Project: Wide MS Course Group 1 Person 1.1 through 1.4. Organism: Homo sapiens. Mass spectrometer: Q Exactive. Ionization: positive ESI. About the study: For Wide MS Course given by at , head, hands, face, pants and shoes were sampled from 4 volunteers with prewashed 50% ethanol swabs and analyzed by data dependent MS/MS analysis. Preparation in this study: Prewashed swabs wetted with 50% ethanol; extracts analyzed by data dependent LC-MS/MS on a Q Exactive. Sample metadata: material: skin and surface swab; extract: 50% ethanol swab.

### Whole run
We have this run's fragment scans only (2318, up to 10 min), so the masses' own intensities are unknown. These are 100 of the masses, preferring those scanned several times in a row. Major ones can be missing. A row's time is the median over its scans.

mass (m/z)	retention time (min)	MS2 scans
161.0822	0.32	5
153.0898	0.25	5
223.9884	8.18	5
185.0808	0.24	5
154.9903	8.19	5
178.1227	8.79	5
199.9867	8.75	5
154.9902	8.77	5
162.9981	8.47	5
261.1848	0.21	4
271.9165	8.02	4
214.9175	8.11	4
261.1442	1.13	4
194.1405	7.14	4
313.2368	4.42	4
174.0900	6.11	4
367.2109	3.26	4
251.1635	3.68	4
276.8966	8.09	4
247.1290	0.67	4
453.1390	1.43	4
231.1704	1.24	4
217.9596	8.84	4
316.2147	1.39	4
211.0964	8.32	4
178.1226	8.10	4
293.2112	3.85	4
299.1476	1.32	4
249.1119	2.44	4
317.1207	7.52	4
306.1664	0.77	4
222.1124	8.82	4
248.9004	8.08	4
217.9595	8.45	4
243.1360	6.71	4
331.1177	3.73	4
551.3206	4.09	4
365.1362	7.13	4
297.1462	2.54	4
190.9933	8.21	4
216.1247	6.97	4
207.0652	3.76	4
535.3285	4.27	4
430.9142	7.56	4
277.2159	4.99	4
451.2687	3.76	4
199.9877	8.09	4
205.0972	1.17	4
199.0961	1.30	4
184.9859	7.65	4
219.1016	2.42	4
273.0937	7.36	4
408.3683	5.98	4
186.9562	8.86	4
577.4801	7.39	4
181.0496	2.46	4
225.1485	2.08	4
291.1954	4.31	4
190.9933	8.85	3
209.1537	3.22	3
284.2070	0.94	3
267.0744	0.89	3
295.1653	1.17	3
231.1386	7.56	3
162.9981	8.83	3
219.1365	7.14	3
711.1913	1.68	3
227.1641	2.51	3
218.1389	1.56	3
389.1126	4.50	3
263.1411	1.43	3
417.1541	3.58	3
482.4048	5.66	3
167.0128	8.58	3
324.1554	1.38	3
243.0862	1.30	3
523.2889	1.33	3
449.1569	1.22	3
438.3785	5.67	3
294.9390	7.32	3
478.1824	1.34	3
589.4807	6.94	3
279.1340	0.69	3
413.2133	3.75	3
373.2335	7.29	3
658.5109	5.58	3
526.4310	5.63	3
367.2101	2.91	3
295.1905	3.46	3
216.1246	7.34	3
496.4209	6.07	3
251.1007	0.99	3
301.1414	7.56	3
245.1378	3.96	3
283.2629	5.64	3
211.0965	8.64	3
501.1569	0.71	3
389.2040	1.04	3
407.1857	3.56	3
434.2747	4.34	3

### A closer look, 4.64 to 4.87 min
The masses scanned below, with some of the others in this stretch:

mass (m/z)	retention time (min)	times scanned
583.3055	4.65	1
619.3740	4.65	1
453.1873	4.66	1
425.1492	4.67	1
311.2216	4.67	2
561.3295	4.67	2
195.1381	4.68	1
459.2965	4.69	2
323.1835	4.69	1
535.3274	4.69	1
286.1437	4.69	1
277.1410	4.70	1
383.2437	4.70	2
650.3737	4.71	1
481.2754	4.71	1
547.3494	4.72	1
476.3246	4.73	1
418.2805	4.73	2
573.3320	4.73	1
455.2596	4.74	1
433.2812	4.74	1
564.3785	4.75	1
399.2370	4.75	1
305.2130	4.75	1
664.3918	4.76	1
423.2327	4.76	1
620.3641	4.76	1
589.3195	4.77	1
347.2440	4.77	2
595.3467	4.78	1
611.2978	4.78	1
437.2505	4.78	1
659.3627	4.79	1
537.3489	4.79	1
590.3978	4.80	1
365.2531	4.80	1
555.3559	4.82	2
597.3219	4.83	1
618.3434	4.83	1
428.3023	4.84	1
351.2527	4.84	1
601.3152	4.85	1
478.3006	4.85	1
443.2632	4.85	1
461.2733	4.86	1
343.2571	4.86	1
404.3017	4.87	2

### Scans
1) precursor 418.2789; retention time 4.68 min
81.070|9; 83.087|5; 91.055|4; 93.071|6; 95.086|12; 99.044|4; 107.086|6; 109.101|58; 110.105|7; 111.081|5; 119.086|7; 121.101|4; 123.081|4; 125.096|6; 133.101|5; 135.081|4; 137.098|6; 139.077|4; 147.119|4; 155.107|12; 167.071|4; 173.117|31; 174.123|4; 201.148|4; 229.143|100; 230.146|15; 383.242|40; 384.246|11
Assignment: Tentative composition C21H40NO7+.
Peak formulas, by exact mass:
- 81.070 C6H9+
- 95.086 C7H11+
- 107.086 C8H11+
- 109.101 C8H13+
- 111.081 C7H11O+
- 119.086 C9H11+
- 125.096 C8H13O+
- 133.101 C10H13+
- 155.107 C9H15O2+
- 173.117 C9H17O3+
- 229.143 C12H21O4+ (loss of C9H19NO3)
- 383.242 C21H35O6+ (loss of H2O + NH3)

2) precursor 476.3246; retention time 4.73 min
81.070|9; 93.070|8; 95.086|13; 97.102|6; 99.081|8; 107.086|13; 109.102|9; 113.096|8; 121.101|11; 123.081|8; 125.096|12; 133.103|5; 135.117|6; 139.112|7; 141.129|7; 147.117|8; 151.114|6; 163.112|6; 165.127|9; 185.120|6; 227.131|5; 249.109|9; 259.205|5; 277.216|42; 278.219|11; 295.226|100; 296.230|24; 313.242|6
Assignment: C24H46NO8+; most likely C24H42O8 as [M+NH4]+. No structure assigned.
Peak formulas, by exact mass:
- 81.070 C6H9+
- 93.070 C7H9+
- 95.086 C7H11+
- 97.102 C7H13+
- 99.081 C6H11O+
- 107.086 C8H11+
- 109.102 C8H13+
- 113.096 C7H13O+
- 121.101 C9H13+
- 123.081 C8H11O+
- 125.096 C8H13O+
- 135.117 C10H15+
- 139.112 C9H15O+
- 147.117 C11H15+
- 163.112 C11H15O+
- 165.127 C11H17O+
- 259.205 C18H27O+
- 295.226 C18H31O3+ (loss of C6H15NO5)

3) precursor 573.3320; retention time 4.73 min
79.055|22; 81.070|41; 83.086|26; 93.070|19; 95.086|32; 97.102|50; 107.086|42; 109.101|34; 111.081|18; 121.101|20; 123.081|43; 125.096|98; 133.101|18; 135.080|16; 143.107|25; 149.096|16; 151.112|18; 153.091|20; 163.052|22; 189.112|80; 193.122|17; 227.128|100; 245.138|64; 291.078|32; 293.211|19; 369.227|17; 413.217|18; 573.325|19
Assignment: By mass alone: 149.096 C10H13O+, 143.107 C8H15O2+, 133.101 C10H13+, 125.096 C8H13O+, 123.081 C8H11O+, 121.101 C9H13+, 111.081 C7H11O+, 109.101 C8H13+, 107.086 C8H11+, 97.102 C7H13+, 95.086 C7H11+, 93.070 C7H9+, 83.086 C6H11+, 81.070 C6H9+, 79.055 C6H7+. Ranked ion formulas (unconfirmed): C35H45N2O5+ 0.19; C33H50O6P+ 0.09. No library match.

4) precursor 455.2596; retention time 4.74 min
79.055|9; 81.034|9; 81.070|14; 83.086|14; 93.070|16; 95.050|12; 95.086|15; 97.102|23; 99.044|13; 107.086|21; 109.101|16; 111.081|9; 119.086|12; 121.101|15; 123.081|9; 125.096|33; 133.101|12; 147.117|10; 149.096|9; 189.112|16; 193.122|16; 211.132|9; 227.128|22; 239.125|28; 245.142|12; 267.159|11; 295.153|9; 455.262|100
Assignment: By mass alone: 147.117 C11H15+, 133.101 C10H13+, 125.096 C8H13O+, 123.081 C8H11O+, 121.101 C9H13+, 119.086 C9H11+, 111.081 C7H11O+, 109.101 C8H13+, 107.086 C8H11+, 99.044 C5H7O2+, 97.102 C7H13+, 95.086 C7H11+, 95.050 C6H7O+, 93.070 C7H9+, 83.086 C6H11+, 81.070 C6H9+, 81.034 C5H5O+, 79.055 C6H7+. No confident formula. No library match.

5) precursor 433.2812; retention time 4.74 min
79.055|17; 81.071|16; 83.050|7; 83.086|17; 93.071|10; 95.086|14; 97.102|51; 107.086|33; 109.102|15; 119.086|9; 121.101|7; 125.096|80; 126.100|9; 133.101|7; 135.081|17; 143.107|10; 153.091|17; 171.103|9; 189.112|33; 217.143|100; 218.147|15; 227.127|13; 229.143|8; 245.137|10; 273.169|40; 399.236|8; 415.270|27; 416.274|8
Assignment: Tentative composition C22H41O8+.
Peak formulas, by exact mass:
- 79.055 C6H7+
- 81.071 C6H9+
- 83.050 C5H7O+
- 83.086 C6H11+
- 93.071 C7H9+
- 95.086 C7H11+
- 97.102 C7H13+
- 107.086 C8H11+
- 109.102 C8H13+
- 119.086 C9H11+
- 121.101 C9H13+
- 125.096 C8H13O+
- 133.101 C10H13+
- 135.081 C9H11O+
- 143.107 C8H15O2+
- 153.091 C9H13O2+
- 189.112 C9H17O4+
- 217.143 C11H21O4+
- 227.127 C12H19O4+
- 229.143 C12H21O4+
- 273.169 C14H25O5+ (loss of C8H16O3)
- 415.270 C22H39O7+ (loss of H2O)

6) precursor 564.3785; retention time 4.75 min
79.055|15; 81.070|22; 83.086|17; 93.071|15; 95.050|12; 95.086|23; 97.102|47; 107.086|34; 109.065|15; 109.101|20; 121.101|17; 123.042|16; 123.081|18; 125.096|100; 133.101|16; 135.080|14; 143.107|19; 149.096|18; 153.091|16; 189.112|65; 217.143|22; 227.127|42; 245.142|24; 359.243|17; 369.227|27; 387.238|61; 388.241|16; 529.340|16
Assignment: Losses from the precursor: H2O + NH3 to 529.340. By mass alone: 149.096 C10H13O+, 143.107 C8H15O2+, 133.101 C10H13+, 125.096 C8H13O+, 123.081 C8H11O+, 121.101 C9H13+, 109.101 C8H13+, 109.065 C7H9O+, 107.086 C8H11+, 97.102 C7H13+, 95.086 C7H11+, 93.071 C7H9+, 83.086 C6H11+, 81.070 C6H9+, 79.055 C6H7+. No confident formula. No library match.

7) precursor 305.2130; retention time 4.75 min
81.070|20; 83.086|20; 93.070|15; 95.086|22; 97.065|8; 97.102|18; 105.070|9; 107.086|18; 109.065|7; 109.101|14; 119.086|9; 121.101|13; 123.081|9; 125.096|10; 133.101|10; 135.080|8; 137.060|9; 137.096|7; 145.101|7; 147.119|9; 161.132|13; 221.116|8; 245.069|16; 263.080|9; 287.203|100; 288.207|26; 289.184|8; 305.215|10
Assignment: Losses from the precursor: H2O to 287.203. By mass alone: 145.101 C11H13+, 125.096 C8H13O+, 123.081 C8H11O+, 121.101 C9H13+, 119.086 C9H11+, 109.101 C8H13+, 109.065 C7H9O+, 107.086 C8H11+, 105.070 C8H9+, 97.102 C7H13+, 97.065 C6H9O+, 95.086 C7H11+, 93.070 C7H9+, 83.086 C6H11+, 81.070 C6H9+. Ranked ion formulas (unconfirmed): C16H33O3S+ 0.13. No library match.

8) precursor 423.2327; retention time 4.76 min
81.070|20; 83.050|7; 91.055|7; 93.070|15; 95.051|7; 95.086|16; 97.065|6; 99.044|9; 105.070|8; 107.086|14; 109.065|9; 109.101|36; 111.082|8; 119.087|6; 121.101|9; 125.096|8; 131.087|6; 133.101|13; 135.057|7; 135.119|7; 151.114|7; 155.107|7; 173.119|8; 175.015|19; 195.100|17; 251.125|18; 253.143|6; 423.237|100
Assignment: C21H36NaO7+; most likely C21H36O7 as [M+Na]+. No structure assigned.
Peak formulas, by exact mass:
- 81.070 C6H9+
- 83.050 C5H7O+
- 91.055 C7H7+
- 93.070 C7H9+
- 95.086 C7H11+
- 97.065 C6H9O+
- 99.044 C5H7O2+
- 105.070 C8H9+
- 107.086 C8H11+
- 109.065 C7H9O+
- 109.101 C8H13+
- 121.101 C9H13+
- 125.096 C8H13O+
- 133.101 C10H13+
- 155.107 C9H15O2+
- 195.100 C9H16NaO3+
- 251.125 C12H20NaO4+ (loss of C9H16O3)
- 253.143 C14H21O4+ (loss of C7H15NaO3)
- 423.237 C21H36NaO7+ (precursor)

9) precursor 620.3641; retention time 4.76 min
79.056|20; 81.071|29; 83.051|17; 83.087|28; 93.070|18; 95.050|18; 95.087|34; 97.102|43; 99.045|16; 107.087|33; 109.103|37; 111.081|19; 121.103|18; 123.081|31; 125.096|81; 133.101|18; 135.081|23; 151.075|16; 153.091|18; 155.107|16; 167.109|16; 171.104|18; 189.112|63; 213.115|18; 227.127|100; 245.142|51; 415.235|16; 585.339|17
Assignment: Tentative composition C30H54NO12+.
Peak formulas, by exact mass:
- 81.071 C6H9+
- 93.070 C7H9+
- 95.050 C6H7O+
- 97.102 C7H13+
- 99.045 C5H7O2+
- 111.081 C7H11O+
- 123.081 C8H11O+
- 125.096 C8H13O+
- 133.101 C10H13+
- 135.081 C9H11O+
- 151.075 C9H11O2+
- 153.091 C9H13O2+
- 155.107 C9H15O2+
- 171.104 C12H13N+•
- 189.112 C9H17O4+
- 213.115 C14H15NO+•
- 227.127 C12H19O4+
- 245.142 C15H19NO2+•
- 415.235 C21H35O8+

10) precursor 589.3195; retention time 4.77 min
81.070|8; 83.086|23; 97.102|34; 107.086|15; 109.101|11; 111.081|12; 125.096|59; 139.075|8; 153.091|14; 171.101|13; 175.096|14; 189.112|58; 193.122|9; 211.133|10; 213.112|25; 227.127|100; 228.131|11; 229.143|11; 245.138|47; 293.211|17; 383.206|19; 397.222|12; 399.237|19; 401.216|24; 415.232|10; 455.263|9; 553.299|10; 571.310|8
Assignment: Tentative composition C29H49O12+.
Peak formulas, by exact mass:
- 81.070 C6H9+
- 83.086 C6H11+
- 97.102 C7H13+
- 107.086 C8H11+
- 109.101 C8H13+
- 111.081 C7H11O+
- 125.096 C8H13O+
- 139.075 C8H11O2+
- 153.091 C9H13O2+
- 171.101 C9H15O3+
- 175.096 C8H15O4+
- 189.112 C9H17O4+
- 193.122 C12H17O2+
- 211.133 C12H19O3+
- 213.112 C11H17O4+
- 227.127 C12H19O4+
- 229.143 C12H21O4+
- 245.138 C12H21O5+
- 293.211 C18H29O3+
- 383.206 C20H31O7+
- 397.222 C21H33O7+ (loss of C8H16O5)
- 399.237 C21H35O7+ (loss of C8H14O5)
- 401.216 C20H33O8+ (loss of C9H16O4)
- 415.232 C21H35O8+ (loss of C8H14O4)
- 455.263 C24H39O8+ (loss of C5H10O4)
- 553.299 C29H45O10+ (loss of 2 H2O)
- 571.310 C29H47O11+ (loss of H2O)

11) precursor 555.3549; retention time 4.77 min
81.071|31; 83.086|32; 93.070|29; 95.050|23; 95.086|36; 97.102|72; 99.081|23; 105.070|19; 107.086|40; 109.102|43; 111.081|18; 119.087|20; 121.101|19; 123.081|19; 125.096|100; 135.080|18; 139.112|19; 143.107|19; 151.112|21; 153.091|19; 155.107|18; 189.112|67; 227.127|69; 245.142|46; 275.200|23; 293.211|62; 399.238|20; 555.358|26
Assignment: By mass alone: 155.107 C9H15O2+, 135.080 C9H11O+, 125.096 C8H13O+, 123.081 C8H11O+, 121.101 C9H13+, 111.081 C7H11O+, 109.102 C8H13+, 107.086 C8H11+, 105.070 C8H9+, 99.081 C6H11O+, 97.102 C7H13+, 95.086 C7H11+, 95.050 C6H7O+, 93.070 C7H9+, 83.086 C6H11+. Ranked ion formulas (unconfirmed): C30H51O9+ 0.50; C31H47N4O5+ 0.13. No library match.

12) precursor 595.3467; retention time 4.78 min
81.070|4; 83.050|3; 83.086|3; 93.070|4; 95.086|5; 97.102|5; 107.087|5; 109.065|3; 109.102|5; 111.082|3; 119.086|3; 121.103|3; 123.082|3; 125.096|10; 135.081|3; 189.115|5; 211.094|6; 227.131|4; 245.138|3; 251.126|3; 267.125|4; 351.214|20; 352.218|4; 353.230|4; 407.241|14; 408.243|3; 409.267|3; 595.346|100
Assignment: By mass alone: 135.081 C9H11O+, 125.096 C8H13O+, 119.086 C9H11+, 109.102 C8H13+, 109.065 C7H9O+, 97.102 C7H13+, 95.086 C7H11+, 93.070 C7H9+, 83.086 C6H11+, 83.050 C5H7O+, 81.070 C6H9+. No confident formula. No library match.

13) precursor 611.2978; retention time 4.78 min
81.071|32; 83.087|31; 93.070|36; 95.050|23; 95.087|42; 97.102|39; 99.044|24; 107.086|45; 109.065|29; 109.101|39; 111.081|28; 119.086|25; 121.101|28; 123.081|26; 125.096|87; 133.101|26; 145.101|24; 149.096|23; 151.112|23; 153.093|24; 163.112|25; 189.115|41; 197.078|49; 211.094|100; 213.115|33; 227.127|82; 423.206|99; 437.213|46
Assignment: By mass alone: 163.112 C11H15O+, 151.112 C10H15O+, 149.096 C10H13O+, 145.101 C11H13+, 133.101 C10H13+, 125.096 C8H13O+, 123.081 C8H11O+, 121.101 C9H13+, 119.086 C9H11+, 111.081 C7H11O+, 109.101 C8H13+, 109.065 C7H9O+, 107.086 C8H11+, 99.044 C5H7O2+, 97.102 C7H13+, 95.050 C6H7O+, 93.070 C7H9+, 81.071 C6H9+. No confident formula. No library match.

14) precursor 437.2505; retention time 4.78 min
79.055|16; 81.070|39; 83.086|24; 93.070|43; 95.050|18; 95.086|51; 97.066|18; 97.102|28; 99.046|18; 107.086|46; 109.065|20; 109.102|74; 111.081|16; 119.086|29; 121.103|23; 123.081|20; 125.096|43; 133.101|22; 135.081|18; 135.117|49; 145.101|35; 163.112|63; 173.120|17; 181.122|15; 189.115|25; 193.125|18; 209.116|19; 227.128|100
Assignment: By mass alone: 145.101 C11H13+, 135.117 C10H15+, 135.081 C9H11O+, 133.101 C10H13+, 125.096 C8H13O+, 123.081 C8H11O+, 119.086 C9H11+, 111.081 C7H11O+, 109.102 C8H13+, 109.065 C7H9O+, 107.086 C8H11+, 97.102 C7H13+, 95.086 C7H11+, 95.050 C6H7O+, 93.070 C7H9+, 83.086 C6H11+, 81.070 C6H9+, 79.055 C6H7+. Ranked ion formulas (unconfirmed): C22H38NaO7+ 0.21. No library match.

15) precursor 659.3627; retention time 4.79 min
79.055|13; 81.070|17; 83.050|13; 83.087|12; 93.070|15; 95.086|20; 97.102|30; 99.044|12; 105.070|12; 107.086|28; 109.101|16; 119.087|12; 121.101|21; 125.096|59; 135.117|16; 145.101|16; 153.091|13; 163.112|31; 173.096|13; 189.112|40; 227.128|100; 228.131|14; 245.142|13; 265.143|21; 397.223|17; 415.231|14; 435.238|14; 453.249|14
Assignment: Ranked ion formulas (unconfirmed): C33H55O13+ 0.66. The first would be C33H54O13 as [M+H]+. Under C33H55O13+: fragments: 453.249 C24H37O8+, 435.238 C24H35O7+, 415.231 C21H35O8+, 397.223 C21H33O7+, 265.143 C15H21O4+, 227.128 C12H19O4+, 189.112 C9H17O4+, 173.096 C12H13O+, 163.112 C11H15O+, 153.091 C9H13O2+, 145.101 C11H13+, 135.117 C10H15+, 125.096 C8H13O+, 121.101 C9H13+, 109.101 C8H13+, 107.086 C8H11+, 105.070 C8H9+, 99.044 C5H7O2+, 97.102 C7H13+, 95.086 C7H11+, 93.070 C7H9+, 83.050 C5H7O+, 81.070 C6H9+, 79.055 C6H7+. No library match.

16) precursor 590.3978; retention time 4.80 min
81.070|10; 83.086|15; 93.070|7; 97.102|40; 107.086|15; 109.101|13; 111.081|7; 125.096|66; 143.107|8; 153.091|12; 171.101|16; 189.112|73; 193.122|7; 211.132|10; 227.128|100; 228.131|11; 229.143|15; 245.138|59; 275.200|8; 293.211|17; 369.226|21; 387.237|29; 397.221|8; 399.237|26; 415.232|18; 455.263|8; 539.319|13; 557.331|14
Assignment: By mass alone: 125.096 C8H13O+, 111.081 C7H11O+, 109.101 C8H13+, 107.086 C8H11+, 97.102 C7H13+, 93.070 C7H9+, 83.086 C6H11+, 81.070 C6H9+. No confident formula. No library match.

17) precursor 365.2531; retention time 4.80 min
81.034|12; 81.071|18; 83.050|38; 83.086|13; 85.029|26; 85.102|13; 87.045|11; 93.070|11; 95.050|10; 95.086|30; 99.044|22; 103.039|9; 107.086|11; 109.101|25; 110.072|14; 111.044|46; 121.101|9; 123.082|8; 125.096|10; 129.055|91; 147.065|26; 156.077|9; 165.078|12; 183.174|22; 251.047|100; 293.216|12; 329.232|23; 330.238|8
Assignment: Tentative composition C18H37O7+.
Candidates for C18H36O7 [M+H]+, with the chance of each:
- [(2R,3R,4R,5S)-2,3,4,5,6-pentahydroxyhexyl] dodecanoate, CCCCCCCCCCCC(=O)OCC(O)C(O)C(O)C(O)CO: 39%
- CCCCCCCCCCCC(=O)OC(C(O)CO)C(O)C(O)CO: 4%
- CCCCCCCCCCCC(=O)OC(CO)C(O)C(O)C(O)CO: 3%
- other: 54%
Peak formulas, by exact mass:
- 81.034 C5H5O+
- 81.071 C6H9+
- 83.050 C5H7O+
- 83.086 C6H11+
- 85.029 C4H5O2+
- 85.102 C6H13+
- 87.045 C4H7O2+
- 93.070 C7H9+
- 95.050 C6H7O+
- 95.086 C7H11+
- 99.044 C5H7O2+
- 103.039 C4H7O3+
- 107.086 C8H11+
- 109.101 C8H13+
- 111.044 C6H7O2+
- 121.101 C9H13+
- 125.096 C8H13O+
- 129.055 C6H9O3+
- 147.065 C6H11O4+
- 183.174 C12H23O+ (loss of C6H14O6)
- 329.232 C18H33O5+ (loss of 2 H2O)

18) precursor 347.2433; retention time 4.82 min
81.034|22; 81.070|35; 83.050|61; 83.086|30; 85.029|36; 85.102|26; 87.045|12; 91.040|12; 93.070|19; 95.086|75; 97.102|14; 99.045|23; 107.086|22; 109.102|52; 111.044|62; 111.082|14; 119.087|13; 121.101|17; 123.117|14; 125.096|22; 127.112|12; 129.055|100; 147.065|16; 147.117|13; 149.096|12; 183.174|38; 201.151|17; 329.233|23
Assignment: Losses from the precursor: H2O to 329.233. Ranked ion formulas (unconfirmed): C18H35O6+ 0.90. The first would be C18H34O6 as [M+H]+. Under C18H35O6+: fragments: 329.233 C18H33O5+, 183.174 C12H23O+, 149.096 C10H13O+, 147.117 C11H15+, 147.065 C6H11O4+, 129.055 C6H9O3+, 127.112 C8H15O+, 125.096 C8H13O+, 123.117 C9H15+, 121.101 C9H13+, 111.044 C6H7O2+, 109.102 C8H13+, 107.086 C8H11+, 97.102 C7H13+, 95.086 C7H11+, 93.070 C7H9+, 91.040 C3H7O3+, 87.045 C4H7O2+, 85.102 C6H13+, 85.029 C4H5O2+, 83.086 C6H11+, 83.050 C5H7O+, 81.070 C6H9+, 81.034 C5H5O+. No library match. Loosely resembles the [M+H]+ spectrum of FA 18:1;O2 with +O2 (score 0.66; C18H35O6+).

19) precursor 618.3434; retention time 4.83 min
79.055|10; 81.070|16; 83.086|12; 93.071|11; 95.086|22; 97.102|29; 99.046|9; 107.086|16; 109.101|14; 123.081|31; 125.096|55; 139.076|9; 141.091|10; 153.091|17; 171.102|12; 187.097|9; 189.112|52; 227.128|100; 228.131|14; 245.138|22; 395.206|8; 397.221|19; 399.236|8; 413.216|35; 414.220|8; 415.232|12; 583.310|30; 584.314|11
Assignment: By mass alone: 125.096 C8H13O+, 123.081 C8H11O+, 109.101 C8H13+, 107.086 C8H11+, 97.102 C7H13+, 95.086 C7H11+, 83.086 C6H11+, 81.070 C6H9+, 79.055 C6H7+. No confident formula. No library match.

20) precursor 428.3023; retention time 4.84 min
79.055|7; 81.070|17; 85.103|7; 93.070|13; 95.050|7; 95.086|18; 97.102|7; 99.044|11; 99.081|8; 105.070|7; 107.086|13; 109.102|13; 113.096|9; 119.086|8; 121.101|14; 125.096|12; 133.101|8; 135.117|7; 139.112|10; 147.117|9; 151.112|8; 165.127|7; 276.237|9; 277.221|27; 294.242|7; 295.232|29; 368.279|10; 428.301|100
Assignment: Tentative composition C23H42NO6+. Another ion of the same compound would help confirm this.
Peak formulas, by exact mass:
- 79.055 C6H7+
- 81.070 C6H9+
- 93.070 C7H9+
- 95.050 C6H7O+
- 95.086 C7H11+
- 97.102 C7H13+
- 99.044 C5H7O2+
- 99.081 C6H11O+
- 105.070 C8H9+
- 107.086 C8H11+
- 109.102 C8H13+
- 113.096 C7H13O+
- 119.086 C9H11+
- 121.101 C9H13+
- 125.096 C8H13O+
- 133.101 C10H13+
- 135.117 C10H15+
- 139.112 C9H15O+
- 147.117 C11H15+
- 151.112 C10H15O+
- 165.127 C11H17O+
- 294.242 C18H32NO2+ (loss of C5H10O4)
- 368.279 C21H38NO4+ (loss of C2H4O2)
- 428.301 C23H42NO6+ (precursor)

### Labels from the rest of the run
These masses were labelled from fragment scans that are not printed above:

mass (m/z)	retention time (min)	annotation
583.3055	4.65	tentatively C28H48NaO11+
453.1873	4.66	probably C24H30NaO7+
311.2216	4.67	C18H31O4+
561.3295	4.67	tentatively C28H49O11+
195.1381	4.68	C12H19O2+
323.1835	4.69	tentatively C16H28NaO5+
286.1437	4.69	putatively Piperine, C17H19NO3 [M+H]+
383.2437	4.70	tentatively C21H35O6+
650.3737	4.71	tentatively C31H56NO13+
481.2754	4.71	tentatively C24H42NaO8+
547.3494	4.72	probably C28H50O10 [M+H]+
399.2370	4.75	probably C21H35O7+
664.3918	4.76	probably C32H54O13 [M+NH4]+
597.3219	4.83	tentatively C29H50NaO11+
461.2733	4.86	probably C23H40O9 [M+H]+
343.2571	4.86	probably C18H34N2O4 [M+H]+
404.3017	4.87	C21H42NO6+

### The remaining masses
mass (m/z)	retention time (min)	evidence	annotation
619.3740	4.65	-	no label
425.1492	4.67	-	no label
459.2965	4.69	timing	probably [M+H]+ of the molecule that gives 476.3246 (C24H42O8)
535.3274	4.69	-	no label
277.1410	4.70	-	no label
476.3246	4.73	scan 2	probably C24H42O8 [M+NH4]+
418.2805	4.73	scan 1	tentatively C21H40NO7+
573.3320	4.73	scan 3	no label
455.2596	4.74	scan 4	no label
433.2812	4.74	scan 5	tentatively C22H41O8+
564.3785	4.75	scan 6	no label
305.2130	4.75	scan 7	no label
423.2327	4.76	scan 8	probably C21H36O7 [M+Na]+
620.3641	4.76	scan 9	tentatively C30H54NO12+
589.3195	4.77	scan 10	tentatively C29H49O12+
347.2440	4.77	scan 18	no label
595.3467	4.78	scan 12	no label
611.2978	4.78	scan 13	no label
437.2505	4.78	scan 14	no label
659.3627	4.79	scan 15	no label
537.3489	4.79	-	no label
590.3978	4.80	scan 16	no label
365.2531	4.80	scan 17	tentatively C18H37O7+
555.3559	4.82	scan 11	no label
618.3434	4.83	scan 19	no label
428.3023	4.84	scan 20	tentatively C23H42NO6+
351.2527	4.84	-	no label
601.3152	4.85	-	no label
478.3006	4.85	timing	probably [M+NH4]+ of the molecule that gives 461.2733 (C23H40O9)
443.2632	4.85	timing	probably [M+H-H2O]+ of the molecule that gives 461.2733 (C23H40O9)

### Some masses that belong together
- At 4.73 min, 2 masses probably come from one molecule, C24H42O8: 476.3246 [M+NH4]+ and 459.2965 [M+H]+.
- At 4.86 min, 3 masses probably come from one molecule, C23H40O9: 461.2733 [M+H]+, 478.3006 [M+NH4]+ and 443.2632 [M+H-H2O]+.